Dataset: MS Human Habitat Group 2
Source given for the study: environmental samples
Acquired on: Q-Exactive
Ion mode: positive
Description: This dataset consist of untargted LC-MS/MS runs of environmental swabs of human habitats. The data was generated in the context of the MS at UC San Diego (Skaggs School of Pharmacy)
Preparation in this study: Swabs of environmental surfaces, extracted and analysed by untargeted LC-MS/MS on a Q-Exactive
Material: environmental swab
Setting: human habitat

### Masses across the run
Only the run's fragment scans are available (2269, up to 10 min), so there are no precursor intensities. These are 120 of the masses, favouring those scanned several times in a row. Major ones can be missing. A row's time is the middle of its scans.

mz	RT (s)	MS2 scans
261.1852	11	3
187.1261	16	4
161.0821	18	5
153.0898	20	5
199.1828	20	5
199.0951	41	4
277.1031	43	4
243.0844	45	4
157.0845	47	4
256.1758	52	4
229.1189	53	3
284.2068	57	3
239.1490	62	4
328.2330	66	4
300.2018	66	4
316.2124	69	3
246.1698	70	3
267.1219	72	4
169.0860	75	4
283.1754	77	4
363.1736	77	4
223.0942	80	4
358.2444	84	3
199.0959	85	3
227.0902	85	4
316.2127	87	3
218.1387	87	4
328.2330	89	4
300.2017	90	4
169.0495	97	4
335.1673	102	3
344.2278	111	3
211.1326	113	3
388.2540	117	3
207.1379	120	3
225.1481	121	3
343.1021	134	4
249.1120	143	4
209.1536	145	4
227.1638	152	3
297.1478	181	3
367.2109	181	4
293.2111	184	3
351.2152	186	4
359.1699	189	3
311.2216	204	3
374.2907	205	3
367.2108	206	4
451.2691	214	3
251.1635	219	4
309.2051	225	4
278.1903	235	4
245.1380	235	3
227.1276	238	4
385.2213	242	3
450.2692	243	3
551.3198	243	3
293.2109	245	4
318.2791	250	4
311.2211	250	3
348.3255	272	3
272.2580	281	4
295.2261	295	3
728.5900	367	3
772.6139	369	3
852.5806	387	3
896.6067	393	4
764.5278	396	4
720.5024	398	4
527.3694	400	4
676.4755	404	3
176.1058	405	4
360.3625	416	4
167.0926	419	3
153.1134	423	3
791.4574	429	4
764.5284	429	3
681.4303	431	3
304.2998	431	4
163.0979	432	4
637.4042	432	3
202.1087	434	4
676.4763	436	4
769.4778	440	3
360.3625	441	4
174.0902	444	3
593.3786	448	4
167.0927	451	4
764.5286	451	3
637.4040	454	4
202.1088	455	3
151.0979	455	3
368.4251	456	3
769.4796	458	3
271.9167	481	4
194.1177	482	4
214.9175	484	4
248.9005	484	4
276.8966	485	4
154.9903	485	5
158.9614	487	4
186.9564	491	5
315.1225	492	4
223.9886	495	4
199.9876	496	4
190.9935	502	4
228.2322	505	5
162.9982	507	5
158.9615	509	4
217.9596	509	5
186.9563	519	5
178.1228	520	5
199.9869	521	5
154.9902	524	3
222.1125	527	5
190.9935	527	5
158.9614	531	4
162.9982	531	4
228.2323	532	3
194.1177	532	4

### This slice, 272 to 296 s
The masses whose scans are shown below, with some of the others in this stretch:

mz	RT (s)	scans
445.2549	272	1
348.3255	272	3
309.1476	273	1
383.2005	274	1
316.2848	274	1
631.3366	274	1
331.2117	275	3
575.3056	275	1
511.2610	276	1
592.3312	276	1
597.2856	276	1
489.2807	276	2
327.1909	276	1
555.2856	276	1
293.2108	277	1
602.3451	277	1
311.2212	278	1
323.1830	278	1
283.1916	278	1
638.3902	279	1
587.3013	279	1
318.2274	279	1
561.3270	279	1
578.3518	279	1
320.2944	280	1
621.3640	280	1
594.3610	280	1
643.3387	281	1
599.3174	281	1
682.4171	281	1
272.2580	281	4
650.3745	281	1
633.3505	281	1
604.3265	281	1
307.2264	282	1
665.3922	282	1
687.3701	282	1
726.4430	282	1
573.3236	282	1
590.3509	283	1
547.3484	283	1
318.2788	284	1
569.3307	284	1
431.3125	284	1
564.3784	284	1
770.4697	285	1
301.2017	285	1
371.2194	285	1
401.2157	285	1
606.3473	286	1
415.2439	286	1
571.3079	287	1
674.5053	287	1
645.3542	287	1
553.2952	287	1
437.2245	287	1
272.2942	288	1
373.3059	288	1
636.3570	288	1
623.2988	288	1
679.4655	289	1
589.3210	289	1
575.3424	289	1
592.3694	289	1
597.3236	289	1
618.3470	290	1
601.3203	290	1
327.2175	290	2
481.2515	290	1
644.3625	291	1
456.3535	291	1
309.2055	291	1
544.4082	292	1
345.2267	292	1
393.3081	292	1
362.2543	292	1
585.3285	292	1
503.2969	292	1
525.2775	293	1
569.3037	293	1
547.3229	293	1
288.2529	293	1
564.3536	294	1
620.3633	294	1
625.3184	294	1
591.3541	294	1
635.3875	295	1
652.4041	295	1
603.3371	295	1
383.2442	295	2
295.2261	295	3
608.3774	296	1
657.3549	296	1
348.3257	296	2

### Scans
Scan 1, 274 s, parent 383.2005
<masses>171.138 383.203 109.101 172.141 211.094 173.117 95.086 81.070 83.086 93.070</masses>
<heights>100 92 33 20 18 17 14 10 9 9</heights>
Small ions: 109.101 C8H13+, 95.086 C7H11+, 93.070 C7H9+, 83.086 C6H11+, 81.070 C6H9+.

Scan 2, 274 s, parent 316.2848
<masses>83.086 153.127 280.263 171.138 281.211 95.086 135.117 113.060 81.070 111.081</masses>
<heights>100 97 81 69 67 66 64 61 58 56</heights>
Composition C18H38NO3+; not identified further.
Peak formulas, by exact mass: 81.070 C6H9+; 83.086 C6H11+; 95.086 C7H11+; 111.081 C7H11O+; 113.060 C6H9O2+; 135.117 C10H15+; 153.127 C10H17O+; 171.138 C10H19O2+; 280.263 C18H34NO+ loss of 2 H2O

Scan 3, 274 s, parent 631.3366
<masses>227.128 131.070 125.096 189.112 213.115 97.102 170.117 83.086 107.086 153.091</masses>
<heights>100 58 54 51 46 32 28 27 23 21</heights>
Small ions: 107.086 C8H11+, 97.102 C7H13+, 83.086 C6H11+.

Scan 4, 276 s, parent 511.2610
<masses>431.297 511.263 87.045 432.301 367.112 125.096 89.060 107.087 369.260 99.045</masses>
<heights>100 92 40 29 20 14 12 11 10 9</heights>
Precursor loses HPO3 to 431.297. Small ions: 99.045 C5H7O2+, 89.060 C4H9O2+, 87.045 C4H7O2+.

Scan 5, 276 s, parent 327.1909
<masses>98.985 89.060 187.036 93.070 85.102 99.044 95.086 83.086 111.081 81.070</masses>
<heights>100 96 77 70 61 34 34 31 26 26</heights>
Small ions: 111.081 C7H11O+, 99.044 C5H7O2+, 95.086 C7H11+, 93.070 C7H9+, 89.060 C4H9O2+, 85.102 C6H13+, 83.086 C6H11+, 81.070 C6H9+.

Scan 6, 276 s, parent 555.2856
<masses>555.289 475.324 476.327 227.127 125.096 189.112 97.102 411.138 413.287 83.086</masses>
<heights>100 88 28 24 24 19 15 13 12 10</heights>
Formula candidates: C32H44O6P+ 0.72. If C32H44O6P+: fragment formulas: 475.324 C32H43O3+, 411.138 C23H24O5P+, 125.096 C8H13O+, 97.102 C7H13+, 83.086 C6H11+.

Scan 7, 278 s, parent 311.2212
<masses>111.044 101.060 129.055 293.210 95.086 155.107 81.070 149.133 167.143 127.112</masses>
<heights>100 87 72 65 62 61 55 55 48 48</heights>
Composition C18H31O4+; not identified further.
Peak formulas, by exact mass: 81.070 C6H9+; 95.086 C7H11+; 101.060 C5H9O2+; 111.044 C6H7O2+; 127.112 C8H15O+; 129.055 C6H9O3+; 149.133 C11H17+; 155.107 C9H15O2+; 167.143 C11H19O+; 293.210 C18H29O3+ loss of H2O

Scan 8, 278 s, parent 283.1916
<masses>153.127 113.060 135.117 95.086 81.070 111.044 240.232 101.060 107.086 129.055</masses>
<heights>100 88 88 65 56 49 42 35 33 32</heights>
Composition C16H27O4+; not identified further.
Peak formulas, by exact mass: 81.070 C6H9+; 95.086 C7H11+; 101.060 C5H9O2+; 107.086 C8H11+; 111.044 C6H7O2+; 113.060 C6H9O2+; 129.055 C6H9O3+; 135.117 C10H15+; 153.127 C10H17O+

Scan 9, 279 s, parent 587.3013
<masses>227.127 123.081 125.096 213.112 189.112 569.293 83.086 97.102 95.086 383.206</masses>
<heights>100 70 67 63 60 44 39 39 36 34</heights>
Precursor loses H2O to 569.293. Small ions: 97.102 C7H13+, 95.086 C7H11+, 83.086 C6H11+. Formula candidates: C27H48NaO12+ 0.34; C31H48NaO7S+ 0.09.

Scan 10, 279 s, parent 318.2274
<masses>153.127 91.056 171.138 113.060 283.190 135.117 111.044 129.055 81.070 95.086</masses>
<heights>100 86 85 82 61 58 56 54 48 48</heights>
Likely formula C16H28O5 ([M+NH4]+, ion C16H32NO5+).
Peak formulas, by exact mass: 81.070 C6H9+; 95.086 C7H11+; 111.044 C6H7O2+; 113.060 C6H9O2+; 129.055 C6H9O3+; 135.117 C10H15+; 153.127 C10H17O+; 171.138 C10H19O2+; 283.190 C16H27O4+ loss of H2O + NH3

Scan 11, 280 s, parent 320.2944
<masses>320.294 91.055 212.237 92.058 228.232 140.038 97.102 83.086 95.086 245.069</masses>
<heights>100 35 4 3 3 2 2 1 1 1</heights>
Likely formula C21H38NO ([M]+, ion C21H38NO+). Likely class: Benzene and substituted derivatives.
Candidates for C21H38NO [M]+, with the chance of each: benzyl-(2-hydroxydodecyl)-dimethylazanium, CCCCCCCCCCC(O)C[N+](C)(C)Cc1ccccc1 0.41; none of these 0.59
Peak formulas, by exact mass: 83.086 C6H11+; 91.055 C7H7+; 95.086 C7H11+; 97.102 C7H13+; 212.237 C14H30N+; 228.232 C14H30NO+ loss of C7H8; 320.294 precursor

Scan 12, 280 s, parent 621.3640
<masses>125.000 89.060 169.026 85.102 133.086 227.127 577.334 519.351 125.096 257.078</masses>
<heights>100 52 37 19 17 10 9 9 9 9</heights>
Small ions: 89.060 C4H9O2+, 85.102 C6H13+.

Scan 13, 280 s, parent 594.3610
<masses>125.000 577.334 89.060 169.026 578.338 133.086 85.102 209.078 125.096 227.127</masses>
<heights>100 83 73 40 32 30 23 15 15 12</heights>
Precursor loses NH3 to 577.334. Small ions: 125.096 C8H13O+, 89.060 C4H9O2+, 85.102 C6H13+. Formula candidates: C30H53NNaO9+ 0.47.

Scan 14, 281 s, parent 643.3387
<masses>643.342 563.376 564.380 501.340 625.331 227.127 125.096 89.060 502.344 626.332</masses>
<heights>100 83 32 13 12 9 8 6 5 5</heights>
Precursor loses H2O to 625.331. Formula candidates: C36H52O8P+ 0.85. If right, neutral C36H51O8P, [M+H]+. If C36H52O8P+: assigned ions: 625.331 C36H50O7P+, 563.376 C36H51O5+, 501.340 C34H45O3+, 227.127 C12H19O4+, 125.096 C8H13O+.

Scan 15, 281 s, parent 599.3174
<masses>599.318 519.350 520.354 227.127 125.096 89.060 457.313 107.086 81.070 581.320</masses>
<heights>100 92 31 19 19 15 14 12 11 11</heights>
Precursor loses HPO3 to 519.350. Small ions: 107.086 C8H11+, 89.060 C4H9O2+, 81.070 C6H9+.

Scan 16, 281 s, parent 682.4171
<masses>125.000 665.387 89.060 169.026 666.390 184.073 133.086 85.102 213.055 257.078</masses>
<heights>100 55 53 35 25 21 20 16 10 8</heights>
Small ions: 89.060 C4H9O2+, 85.102 C6H13+.

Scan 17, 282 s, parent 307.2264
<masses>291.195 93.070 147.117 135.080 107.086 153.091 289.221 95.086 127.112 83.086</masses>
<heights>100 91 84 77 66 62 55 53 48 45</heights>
Likely formula C19H30O3 ([M+H]+, ion C19H31O3+).
Peak formulas, by exact mass: 83.086 C6H11+; 93.070 C7H9+; 95.086 C7H11+; 107.086 C8H11+; 127.112 C8H15O+; 135.080 C9H11O+; 147.117 C11H15+; 153.091 C9H13O2+; 291.195 C18H27O3+ loss of CH4

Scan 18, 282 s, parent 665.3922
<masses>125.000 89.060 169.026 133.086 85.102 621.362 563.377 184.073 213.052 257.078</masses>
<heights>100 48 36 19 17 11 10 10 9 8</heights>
Small ions: 89.060 C4H9O2+, 85.102 C6H13+.

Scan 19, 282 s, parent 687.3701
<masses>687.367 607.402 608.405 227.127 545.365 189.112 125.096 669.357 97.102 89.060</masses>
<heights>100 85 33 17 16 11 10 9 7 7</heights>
Small ions: 125.096 C8H13O+, 97.102 C7H13+, 89.060 C4H9O2+. Formula candidates: C40H56NaO6S+ 0.08.

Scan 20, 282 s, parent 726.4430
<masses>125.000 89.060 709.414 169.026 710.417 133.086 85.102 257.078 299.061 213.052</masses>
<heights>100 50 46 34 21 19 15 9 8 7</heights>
Small ions: 89.060 C4H9O2+, 85.102 C6H13+. Formula candidates: C36H65NNaO12+ 0.14.

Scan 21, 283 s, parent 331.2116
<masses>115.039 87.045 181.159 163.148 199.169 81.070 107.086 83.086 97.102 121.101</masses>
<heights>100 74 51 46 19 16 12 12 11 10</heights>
Likely formula C17H30O6 ([M+H]+, ion C17H31O6+).
Peak formulas, by exact mass: 81.070 C6H9+; 83.086 C6H11+; 87.045 C4H7O2+; 97.102 C7H13+; 107.086 C8H11+; 115.039 C5H7O3+; 121.101 C9H13+; 163.148 C12H19+; 181.159 C12H21O+; 199.169 C12H23O2+

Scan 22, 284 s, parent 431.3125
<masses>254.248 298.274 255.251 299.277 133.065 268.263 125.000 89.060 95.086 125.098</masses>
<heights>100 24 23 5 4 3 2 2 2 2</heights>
Ion formula probably C22H43N2O6+. The call may need more than this one scan.
Candidates for C22H42N2O6 [M+H]+, with the chance of each: N-3-hydroxy-13-methyl-hexadecanoyl glycyl-serine, CC(C)CCCCCCCCCCCC(O)CC(=O)NCC(=O)NC(CO)C(=O)O 0.06; CCCCCCCCCCCCCCC(O)CC(=O)NCC(=O)NC(CO)C(=O)O (in silico) 0.04; none of these 0.90
Peak formulas, by exact mass: 254.248 C16H32NO+; 298.274 C18H36NO2+

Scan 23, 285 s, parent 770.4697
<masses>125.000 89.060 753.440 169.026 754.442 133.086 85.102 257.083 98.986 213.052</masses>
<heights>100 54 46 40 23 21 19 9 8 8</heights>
Small ions: 89.060 C4H9O2+, 85.102 C6H13+.

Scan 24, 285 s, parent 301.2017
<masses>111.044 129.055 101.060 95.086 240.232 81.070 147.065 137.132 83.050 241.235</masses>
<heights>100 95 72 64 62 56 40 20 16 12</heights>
Composition C16H29O5+; not identified further.
Peak formulas, by exact mass: 81.070 C6H9+; 83.050 C5H7O+; 95.086 C7H11+; 101.060 C5H9O2+; 111.044 C6H7O2+; 129.055 C6H9O3+; 137.132 C10H17+; 147.065 C6H11O4+

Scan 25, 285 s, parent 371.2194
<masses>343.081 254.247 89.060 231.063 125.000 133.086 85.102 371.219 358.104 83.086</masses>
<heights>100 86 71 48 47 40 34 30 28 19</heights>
Likely formula C16H35O7P ([M+H]+, ion C16H36O7P+).
Candidates for C16H35O7P [M+H]+, with the chance of each: 2-[2-(2-decoxyethoxy)ethoxy]ethyl dihydrogen phosphate, CCCCCCCCCCOCCOCCOCCOP(=O)(O)O (in silico) 0.21; none of these 0.79
Peak formulas, by exact mass: 83.086 C6H11+; 85.102 C6H13+; 89.060 C4H9O2+; 125.000 C2H6O4P+; 231.063 C6H16O7P+; 371.219 precursor

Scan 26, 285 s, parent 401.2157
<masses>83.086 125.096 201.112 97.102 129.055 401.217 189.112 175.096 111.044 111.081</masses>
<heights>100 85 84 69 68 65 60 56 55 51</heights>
Composition C20H33O8+; not identified further.
Peak formulas, by exact mass: 83.086 C6H11+; 97.102 C7H13+; 111.044 C6H7O2+; 111.081 C7H11O+; 125.096 C8H13O+; 129.055 C6H9O3+; 175.096 C8H15O4+; 189.112 C9H17O4+; 201.112 C10H17O4+; 401.217 precursor

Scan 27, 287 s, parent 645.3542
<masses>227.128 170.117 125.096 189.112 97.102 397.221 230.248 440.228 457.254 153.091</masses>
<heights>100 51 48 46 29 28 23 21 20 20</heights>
Small ions: 97.102 C7H13+.

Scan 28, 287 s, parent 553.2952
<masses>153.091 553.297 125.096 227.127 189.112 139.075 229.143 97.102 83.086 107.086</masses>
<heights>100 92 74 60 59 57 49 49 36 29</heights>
Small ions: 125.096 C8H13O+, 107.086 C8H11+, 97.102 C7H13+, 83.086 C6H11+. Formula candidates: C24H45N2O12+ 0.13.

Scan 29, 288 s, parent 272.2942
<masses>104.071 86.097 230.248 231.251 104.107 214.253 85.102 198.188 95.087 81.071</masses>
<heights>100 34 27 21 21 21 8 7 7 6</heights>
Precursor loses C3H6 to 230.248. Small ions: 104.107 C5H14NO+, 86.097 C5H12N+, 85.102 C6H13+.

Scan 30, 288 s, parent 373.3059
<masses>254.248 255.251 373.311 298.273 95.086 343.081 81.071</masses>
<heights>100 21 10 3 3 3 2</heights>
Likely formula C20H40N2O4 ([M+H]+, ion C20H41N2O4+). Likely class: Carboxylic acids and derivatives.
Candidates for C20H40N2O4 [M+H]+, with the chance of each: CCCCCCCCCCCCCC(=O)NCCN(CCO)CC(=O)O 0.51; none of these 0.49
Peak formulas, by exact mass: 254.248 C16H32NO+; 373.311 precursor

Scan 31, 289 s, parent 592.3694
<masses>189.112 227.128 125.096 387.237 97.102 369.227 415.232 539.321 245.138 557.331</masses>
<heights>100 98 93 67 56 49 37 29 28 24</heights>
Likely formula C29H50O11 ([M+NH4]+, ion C29H54NO11+).
Peak formulas, by exact mass: 97.102 C7H13+; 125.096 C8H13O+; 189.112 C9H17O4+; 227.128 C12H19O4+; 245.138 C12H21O5+; 369.227 C20H33O6+; 387.237 C20H35O7+; 415.232 C21H35O8+; 539.321 C29H47O9+ loss of 2 H2O + NH3; 557.331 C29H49O10+ loss of H2O + NH3

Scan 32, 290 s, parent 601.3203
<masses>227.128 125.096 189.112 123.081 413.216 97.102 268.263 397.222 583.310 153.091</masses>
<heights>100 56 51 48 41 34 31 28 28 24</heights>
Likely formula C30H48O12 ([M+H]+, ion C30H49O12+).
Peak formulas, by exact mass: 97.102 C7H13+; 123.081 C8H11O+; 125.096 C8H13O+; 153.091 C9H13O2+; 189.112 C9H17O4+; 227.128 C12H19O4+; 397.222 C21H33O7+; 413.216 C21H33O8+; 583.310 C30H47O11+ loss of H2O

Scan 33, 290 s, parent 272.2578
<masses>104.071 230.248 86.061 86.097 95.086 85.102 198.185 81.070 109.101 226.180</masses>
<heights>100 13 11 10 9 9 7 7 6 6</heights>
Precursor loses C2H2O to 230.248. Formula candidates: C16H34NO2+ 0.72. If right, neutral C16H33NO2, [M+H]+. If C16H34NO2+: peaks explained: 230.248 C14H32NO+, 198.185 C12H24NO+, 109.101 C8H13+, 104.071 C4H10NO2+, 95.086 C7H11+, 86.097 C5H12N+, 86.061 C4H8NO+, 85.102 C6H13+, 81.070 C6H9+. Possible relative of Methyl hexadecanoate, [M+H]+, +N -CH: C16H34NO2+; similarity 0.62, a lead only.

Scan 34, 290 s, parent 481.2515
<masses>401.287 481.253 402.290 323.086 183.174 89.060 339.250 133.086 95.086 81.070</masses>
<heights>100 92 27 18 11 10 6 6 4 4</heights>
Tentatively CCCCCCCCCCOCCOCCOCCOCCOCCOP(=O)(O)O or a related isomer (C20H43O9P, [M+Na]+). Likely class: Organic phosphoric acids and derivatives.
Peak formulas, by exact mass: 89.060 C4H9O2+; 183.174 C12H23O+; 323.086 C10H21NaO8P+; 339.250 C18H36NaO4+; 401.287 C20H42NaO6+ loss of HPO3; 481.253 precursor

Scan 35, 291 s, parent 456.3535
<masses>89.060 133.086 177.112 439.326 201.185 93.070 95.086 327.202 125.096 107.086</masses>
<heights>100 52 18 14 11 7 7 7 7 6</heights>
Likely formula C22H46O8 ([M+NH4]+, ion C22H50NO8+). Likely class: Organooxygen compounds.
Candidates for C22H46O8 [M+NH4]+, with the chance of each: CCCCCCCCOCCOCCOCCOCCOCCOCCOCCO 0.50; CCCCC(CC)COCCOCCOCCOCCOCCOCCOCCO 0.07; none of these 0.43
Peak formulas, by exact mass: 89.060 C4H9O2+; 93.070 C7H9+; 95.086 C7H11+; 107.086 C8H11+; 125.096 C8H13O+; 177.112 C8H17O4+; 201.185 C12H25O2+; 327.202 C14H31O8+; 439.326 C22H47O8+ loss of NH3

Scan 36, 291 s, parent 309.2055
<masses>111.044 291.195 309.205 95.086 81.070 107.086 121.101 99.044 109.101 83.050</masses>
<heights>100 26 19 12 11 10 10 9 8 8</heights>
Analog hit: FA 18:3;O2 | [M+H-H2O]+ | delta +15.9949 | +O. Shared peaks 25, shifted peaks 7. That gives C18H29O4+. The formula is firmer than the structure.
Peak formulas, by exact mass: 81.070 C6H9+; 83.050 C5H7O+; 95.086 C7H11+; 99.044 C5H7O2+; 107.086 C8H11+; 109.101 C8H13+; 111.044 C6H7O2+; 121.101 C9H13+; 291.195 C18H27O3+ loss of H2O; 309.205 precursor

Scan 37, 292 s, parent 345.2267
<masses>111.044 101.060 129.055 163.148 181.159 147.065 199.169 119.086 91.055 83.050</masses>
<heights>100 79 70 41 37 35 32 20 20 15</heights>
Likely formula C18H32O6 ([M+H]+, ion C18H33O6+).
Candidates for C18H32O6 [M+H]+, with the chance of each: O=C(O)CCCCCCCCCCCOC(=O)CCCCC(=O)O (in silico) 0.12; none of these 0.88
Peak formulas, by exact mass: 83.050 C5H7O+; 91.055 C7H7+; 101.060 C5H9O2+; 111.044 C6H7O2+; 119.086 C9H11+; 129.055 C6H9O3+; 147.065 C6H11O4+; 163.148 C12H19+; 181.159 C12H21O+; 199.169 C12H23O2+

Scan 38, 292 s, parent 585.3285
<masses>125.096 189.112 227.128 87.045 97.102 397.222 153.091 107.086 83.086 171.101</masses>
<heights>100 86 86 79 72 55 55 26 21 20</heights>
Ion formula probably C30H49O11+.
Peak formulas, by exact mass: 83.086 C6H11+; 87.045 C4H7O2+; 97.102 C7H13+; 107.086 C8H11+; 125.096 C8H13O+; 153.091 C9H13O2+; 171.101 C9H15O3+; 189.112 C9H17O4+; 227.128 C12H19O4+; 397.222 C21H33O7+

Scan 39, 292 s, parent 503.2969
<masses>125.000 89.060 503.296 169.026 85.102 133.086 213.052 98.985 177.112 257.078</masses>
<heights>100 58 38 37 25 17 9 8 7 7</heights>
Tentatively CCCCCCCCCCOCCOCCOCCOCCOCCOCCOP(=O)(O)O or a related isomer (C22H47O10P, [M+H]+).
Peak formulas, by exact mass: 85.102 C6H13+; 89.060 C4H9O2+; 98.985 H4O4P+; 125.000 C2H6O4P+; 169.026 C4H10O5P+; 177.112 C8H17O4+; 213.052 C6H14O6P+; 257.078 C8H18O7P+; 503.296 precursor

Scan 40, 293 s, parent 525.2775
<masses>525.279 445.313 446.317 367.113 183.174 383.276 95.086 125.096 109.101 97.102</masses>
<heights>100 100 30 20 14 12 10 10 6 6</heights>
Elutes with scan 39, and the two masses fit one molecule, C22H47O10P, as [M+H]+ there and [M+Na]+ here. Tentatively CCCCCCCCCCOCCOCCOCCOCCOCCOCCOP(=O)(O)O or a related isomer (C22H47O10P, [M+Na]+).
Peak formulas, by exact mass: 95.086 C7H11+; 97.102 C7H13+; 109.101 C8H13+; 125.096 C8H13O+; 183.174 C12H23O+; 367.113 C12H25NaO9P+; 383.276 C20H40NaO5+; 445.313 C22H46NaO7+ loss of HPO3; 525.279 precursor

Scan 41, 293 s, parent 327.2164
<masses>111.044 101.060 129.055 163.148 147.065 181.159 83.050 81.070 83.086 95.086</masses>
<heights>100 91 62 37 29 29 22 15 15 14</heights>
Ion formula probably C18H31O5+.
Peak formulas, by exact mass: 81.070 C6H9+; 83.050 C5H7O+; 83.086 C6H11+; 95.086 C7H11+; 101.060 C5H9O2+; 111.044 C6H7O2+; 129.055 C6H9O3+; 147.065 C6H11O4+; 163.148 C12H19+; 181.159 C12H21O+

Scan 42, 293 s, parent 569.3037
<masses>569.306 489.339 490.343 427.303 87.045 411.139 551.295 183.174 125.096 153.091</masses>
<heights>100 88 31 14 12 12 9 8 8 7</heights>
Ion formula probably C24H51NaO11P+.
Candidates for C24H51O11P [M+Na]+, with the chance of each: CCCCCCCCCCOCCOCCOCCOCCOCCOCCOCCOP(=O)(O)O (in silico) 0.16; none of these 0.84
Peak formulas, by exact mass: 87.045 C4H7O2+; 125.096 C8H13O+; 153.091 C9H13O2+; 183.174 C12H23O+; 411.139 C14H29NaO10P+; 427.303 C22H44NaO6+; 489.339 C24H50NaO8+ loss of HPO3; 551.295 C24H49NaO10P+ loss of H2O; 569.306 precursor

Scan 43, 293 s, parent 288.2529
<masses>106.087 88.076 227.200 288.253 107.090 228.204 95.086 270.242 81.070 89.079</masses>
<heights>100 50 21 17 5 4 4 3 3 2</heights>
[M+H]+ of Lauryl diethanolamide (C16H33NO3); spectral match. CCCCCCCCCCCC(=O)N(CCO)CCO Chain, branch and double-bond positions are not determined. (Fatty Acyls).
Peak formulas, by exact mass: 81.070 C6H9+; 88.076 C4H10NO+; 95.086 C7H11+; 106.087 C4H12NO2+; 227.200 C14H27O2+ loss of C2H7NO; 270.242 C16H32NO2+ loss of H2O; 288.253 precursor

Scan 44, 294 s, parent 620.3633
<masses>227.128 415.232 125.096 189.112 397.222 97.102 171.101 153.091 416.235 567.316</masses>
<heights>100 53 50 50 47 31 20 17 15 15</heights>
Ion formula probably C30H54NO12+.
Peak formulas, by exact mass: 97.102 C7H13+; 125.096 C8H13O+; 153.091 C9H13O2+; 171.101 C9H15O3+; 189.112 C9H17O4+; 227.128 C12H19O4+; 397.222 C21H33O7+; 415.232 C21H35O8+; 567.316 C30H47O10+ loss of 2 H2O + NH3

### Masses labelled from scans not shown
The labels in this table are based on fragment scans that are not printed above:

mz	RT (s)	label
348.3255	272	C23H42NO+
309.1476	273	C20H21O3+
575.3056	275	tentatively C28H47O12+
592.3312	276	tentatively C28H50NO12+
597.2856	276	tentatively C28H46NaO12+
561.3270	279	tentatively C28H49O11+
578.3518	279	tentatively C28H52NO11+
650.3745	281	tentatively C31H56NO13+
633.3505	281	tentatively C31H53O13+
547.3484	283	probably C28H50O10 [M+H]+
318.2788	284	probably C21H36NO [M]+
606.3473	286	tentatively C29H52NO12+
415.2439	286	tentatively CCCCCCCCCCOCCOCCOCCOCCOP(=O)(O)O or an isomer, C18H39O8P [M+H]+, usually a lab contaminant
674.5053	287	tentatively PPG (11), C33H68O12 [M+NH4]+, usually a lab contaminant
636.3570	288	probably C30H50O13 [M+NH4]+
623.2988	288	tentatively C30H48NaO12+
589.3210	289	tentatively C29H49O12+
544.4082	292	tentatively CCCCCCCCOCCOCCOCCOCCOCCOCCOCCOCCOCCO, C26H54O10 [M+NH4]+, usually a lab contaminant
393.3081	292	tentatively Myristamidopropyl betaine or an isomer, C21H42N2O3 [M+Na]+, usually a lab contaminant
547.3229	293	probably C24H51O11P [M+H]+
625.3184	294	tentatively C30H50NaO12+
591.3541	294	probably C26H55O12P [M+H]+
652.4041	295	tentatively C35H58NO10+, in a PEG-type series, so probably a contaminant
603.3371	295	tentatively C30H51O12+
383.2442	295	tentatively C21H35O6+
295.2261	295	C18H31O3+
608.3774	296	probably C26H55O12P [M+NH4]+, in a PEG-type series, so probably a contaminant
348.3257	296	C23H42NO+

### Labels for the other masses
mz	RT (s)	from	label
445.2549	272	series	probably a PEG-type polymer or detergent, one of a series with steps of C2H4O
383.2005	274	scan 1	no label
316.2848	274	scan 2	C18H38NO3+
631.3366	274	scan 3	no label
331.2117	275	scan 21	probably C17H30O6 [M+H]+
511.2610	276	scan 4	no label
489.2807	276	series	probably a PEG-type polymer or detergent, one of a series with steps of C2H4O
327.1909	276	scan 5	no label
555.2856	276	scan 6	no label
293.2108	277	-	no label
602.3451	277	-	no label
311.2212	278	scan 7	C18H31O4+
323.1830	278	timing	probably [M+Na]+ of the molecule that gives 318.2274 (C16H28O5)
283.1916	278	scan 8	C16H27O4+
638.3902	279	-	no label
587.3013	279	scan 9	no label
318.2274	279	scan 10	probably C16H28O5 [M+NH4]+
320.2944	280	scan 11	probably C21H38NO [M]+
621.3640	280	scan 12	no label
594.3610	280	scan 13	no label
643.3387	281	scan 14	no label
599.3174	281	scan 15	no label
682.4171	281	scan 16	no label
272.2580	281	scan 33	no label
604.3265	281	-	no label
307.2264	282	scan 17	probably C19H30O3 [M+H]+
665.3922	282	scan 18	no label
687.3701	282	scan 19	no label
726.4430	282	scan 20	no label
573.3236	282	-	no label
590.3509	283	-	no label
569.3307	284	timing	probably [M+Na]+ of the molecule that gives 547.3484 (C28H50O10)
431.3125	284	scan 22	tentatively C22H43N2O6+
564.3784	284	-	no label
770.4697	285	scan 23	no label
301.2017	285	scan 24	C16H29O5+
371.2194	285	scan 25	probably C16H35O7P [M+H]+
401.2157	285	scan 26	C20H33O8+
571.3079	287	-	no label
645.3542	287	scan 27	no label
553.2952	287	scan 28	no label
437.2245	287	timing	probably [M+Na]+ of the molecule that gives 415.2439 (tentatively CCCCCCCCCCOCCOCCOCCOCCOP(=O)(O)O or an isomer), usually a lab contaminant
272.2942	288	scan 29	no label
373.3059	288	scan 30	probably C20H40N2O4 [M+H]+
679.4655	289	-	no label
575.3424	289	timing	probably [M+H]+ of the molecule that gives 592.3694 (C29H50O11)
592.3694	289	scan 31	probably C29H50O11 [M+NH4]+
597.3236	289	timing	probably [M+Na]+ of the molecule that gives 592.3694 (C29H50O11)
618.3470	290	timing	probably [M+NH4]+ of the molecule that gives 601.3203 (C30H48O12)
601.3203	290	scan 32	probably C30H48O12 [M+H]+
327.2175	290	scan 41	tentatively C18H31O5+
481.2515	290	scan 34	tentatively CCCCCCCCCCOCCOCCOCCOCCOCCOP(=O)(O)O or an isomer, C20H43O9P [M+Na]+, usually a lab contaminant
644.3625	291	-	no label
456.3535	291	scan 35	probably C22H46O8 [M+NH4]+
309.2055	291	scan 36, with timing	probably [M+H-2H2O]+ of the molecule that gives 345.2267 (C18H32O6)
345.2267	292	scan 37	probably C18H32O6 [M+H]+
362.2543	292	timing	probably [M+NH4]+ of the molecule that gives 345.2267 (C18H32O6)
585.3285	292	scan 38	tentatively C30H49O11+
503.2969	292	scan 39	tentatively CCCCCCCCCCOCCOCCOCCOCCOCCOCCOP(=O)(O)O or an isomer, C22H47O10P [M+H]+, usually a lab contaminant
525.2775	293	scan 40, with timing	probably [M+Na]+ of the molecule that gives 503.2969 (tentatively CCCCCCCCCCOCCOCCOCCOCCOCCOCCOP(=O)(O)O or an isomer), usually a lab contaminant
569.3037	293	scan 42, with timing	probably [M+Na]+ of the molecule that gives 547.3229 (C24H51O11P)
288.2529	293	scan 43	putatively Lauryl diethanolamide or an isomer, C16H33NO3 [M+H]+, usually a lab contaminant
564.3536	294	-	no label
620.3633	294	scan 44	tentatively C30H54NO12+
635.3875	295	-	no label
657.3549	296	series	probably a PEG-type polymer or detergent, one of a series with steps of C2H4O

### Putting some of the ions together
- At 279 s, 2 masses probably come from one molecule, C16H28O5: 318.2274 [M+NH4]+ and 323.1830 [M+Na]+.
- At 283 s, 2 masses probably come from one molecule, C28H50O10: 547.3484 [M+H]+ and 569.3307 [M+Na]+.
- At 286 s, 2 masses probably come from one molecule, tentatively CCCCCCCCCCOCCOCCOCCOCCOP(=O)(O)O or an isomer (C18H39O8P), usually a lab contaminant: 415.2439 [M+H]+ and 437.2245 [M+Na]+.
- At 289 s, 3 masses probably come from one molecule, C29H50O11: 592.3694 [M+NH4]+, 575.3424 [M+H]+ and 597.3236 [M+Na]+.
- At 290 s, 2 masses probably come from one molecule, C30H48O12: 601.3203 [M+H]+ and 618.3470 [M+NH4]+.
- At 292 s, 3 masses probably come from one molecule, C18H32O6: 345.2267 [M+H]+, 362.2543 [M+NH4]+ and 309.2055 [M+H-2H2O]+.
- At 292 s, 2 masses probably come from one molecule, tentatively CCCCCCCCCCOCCOCCOCCOCCOCCOCCOP(=O)(O)O or an isomer (C22H47O10P), usually a lab contaminant: 503.2969 [M+H]+ and 525.2775 [M+Na]+.
- At 293 s, 2 masses probably come from one molecule, C24H51O11P: 547.3229 [M+H]+ and 569.3037 [M+Na]+.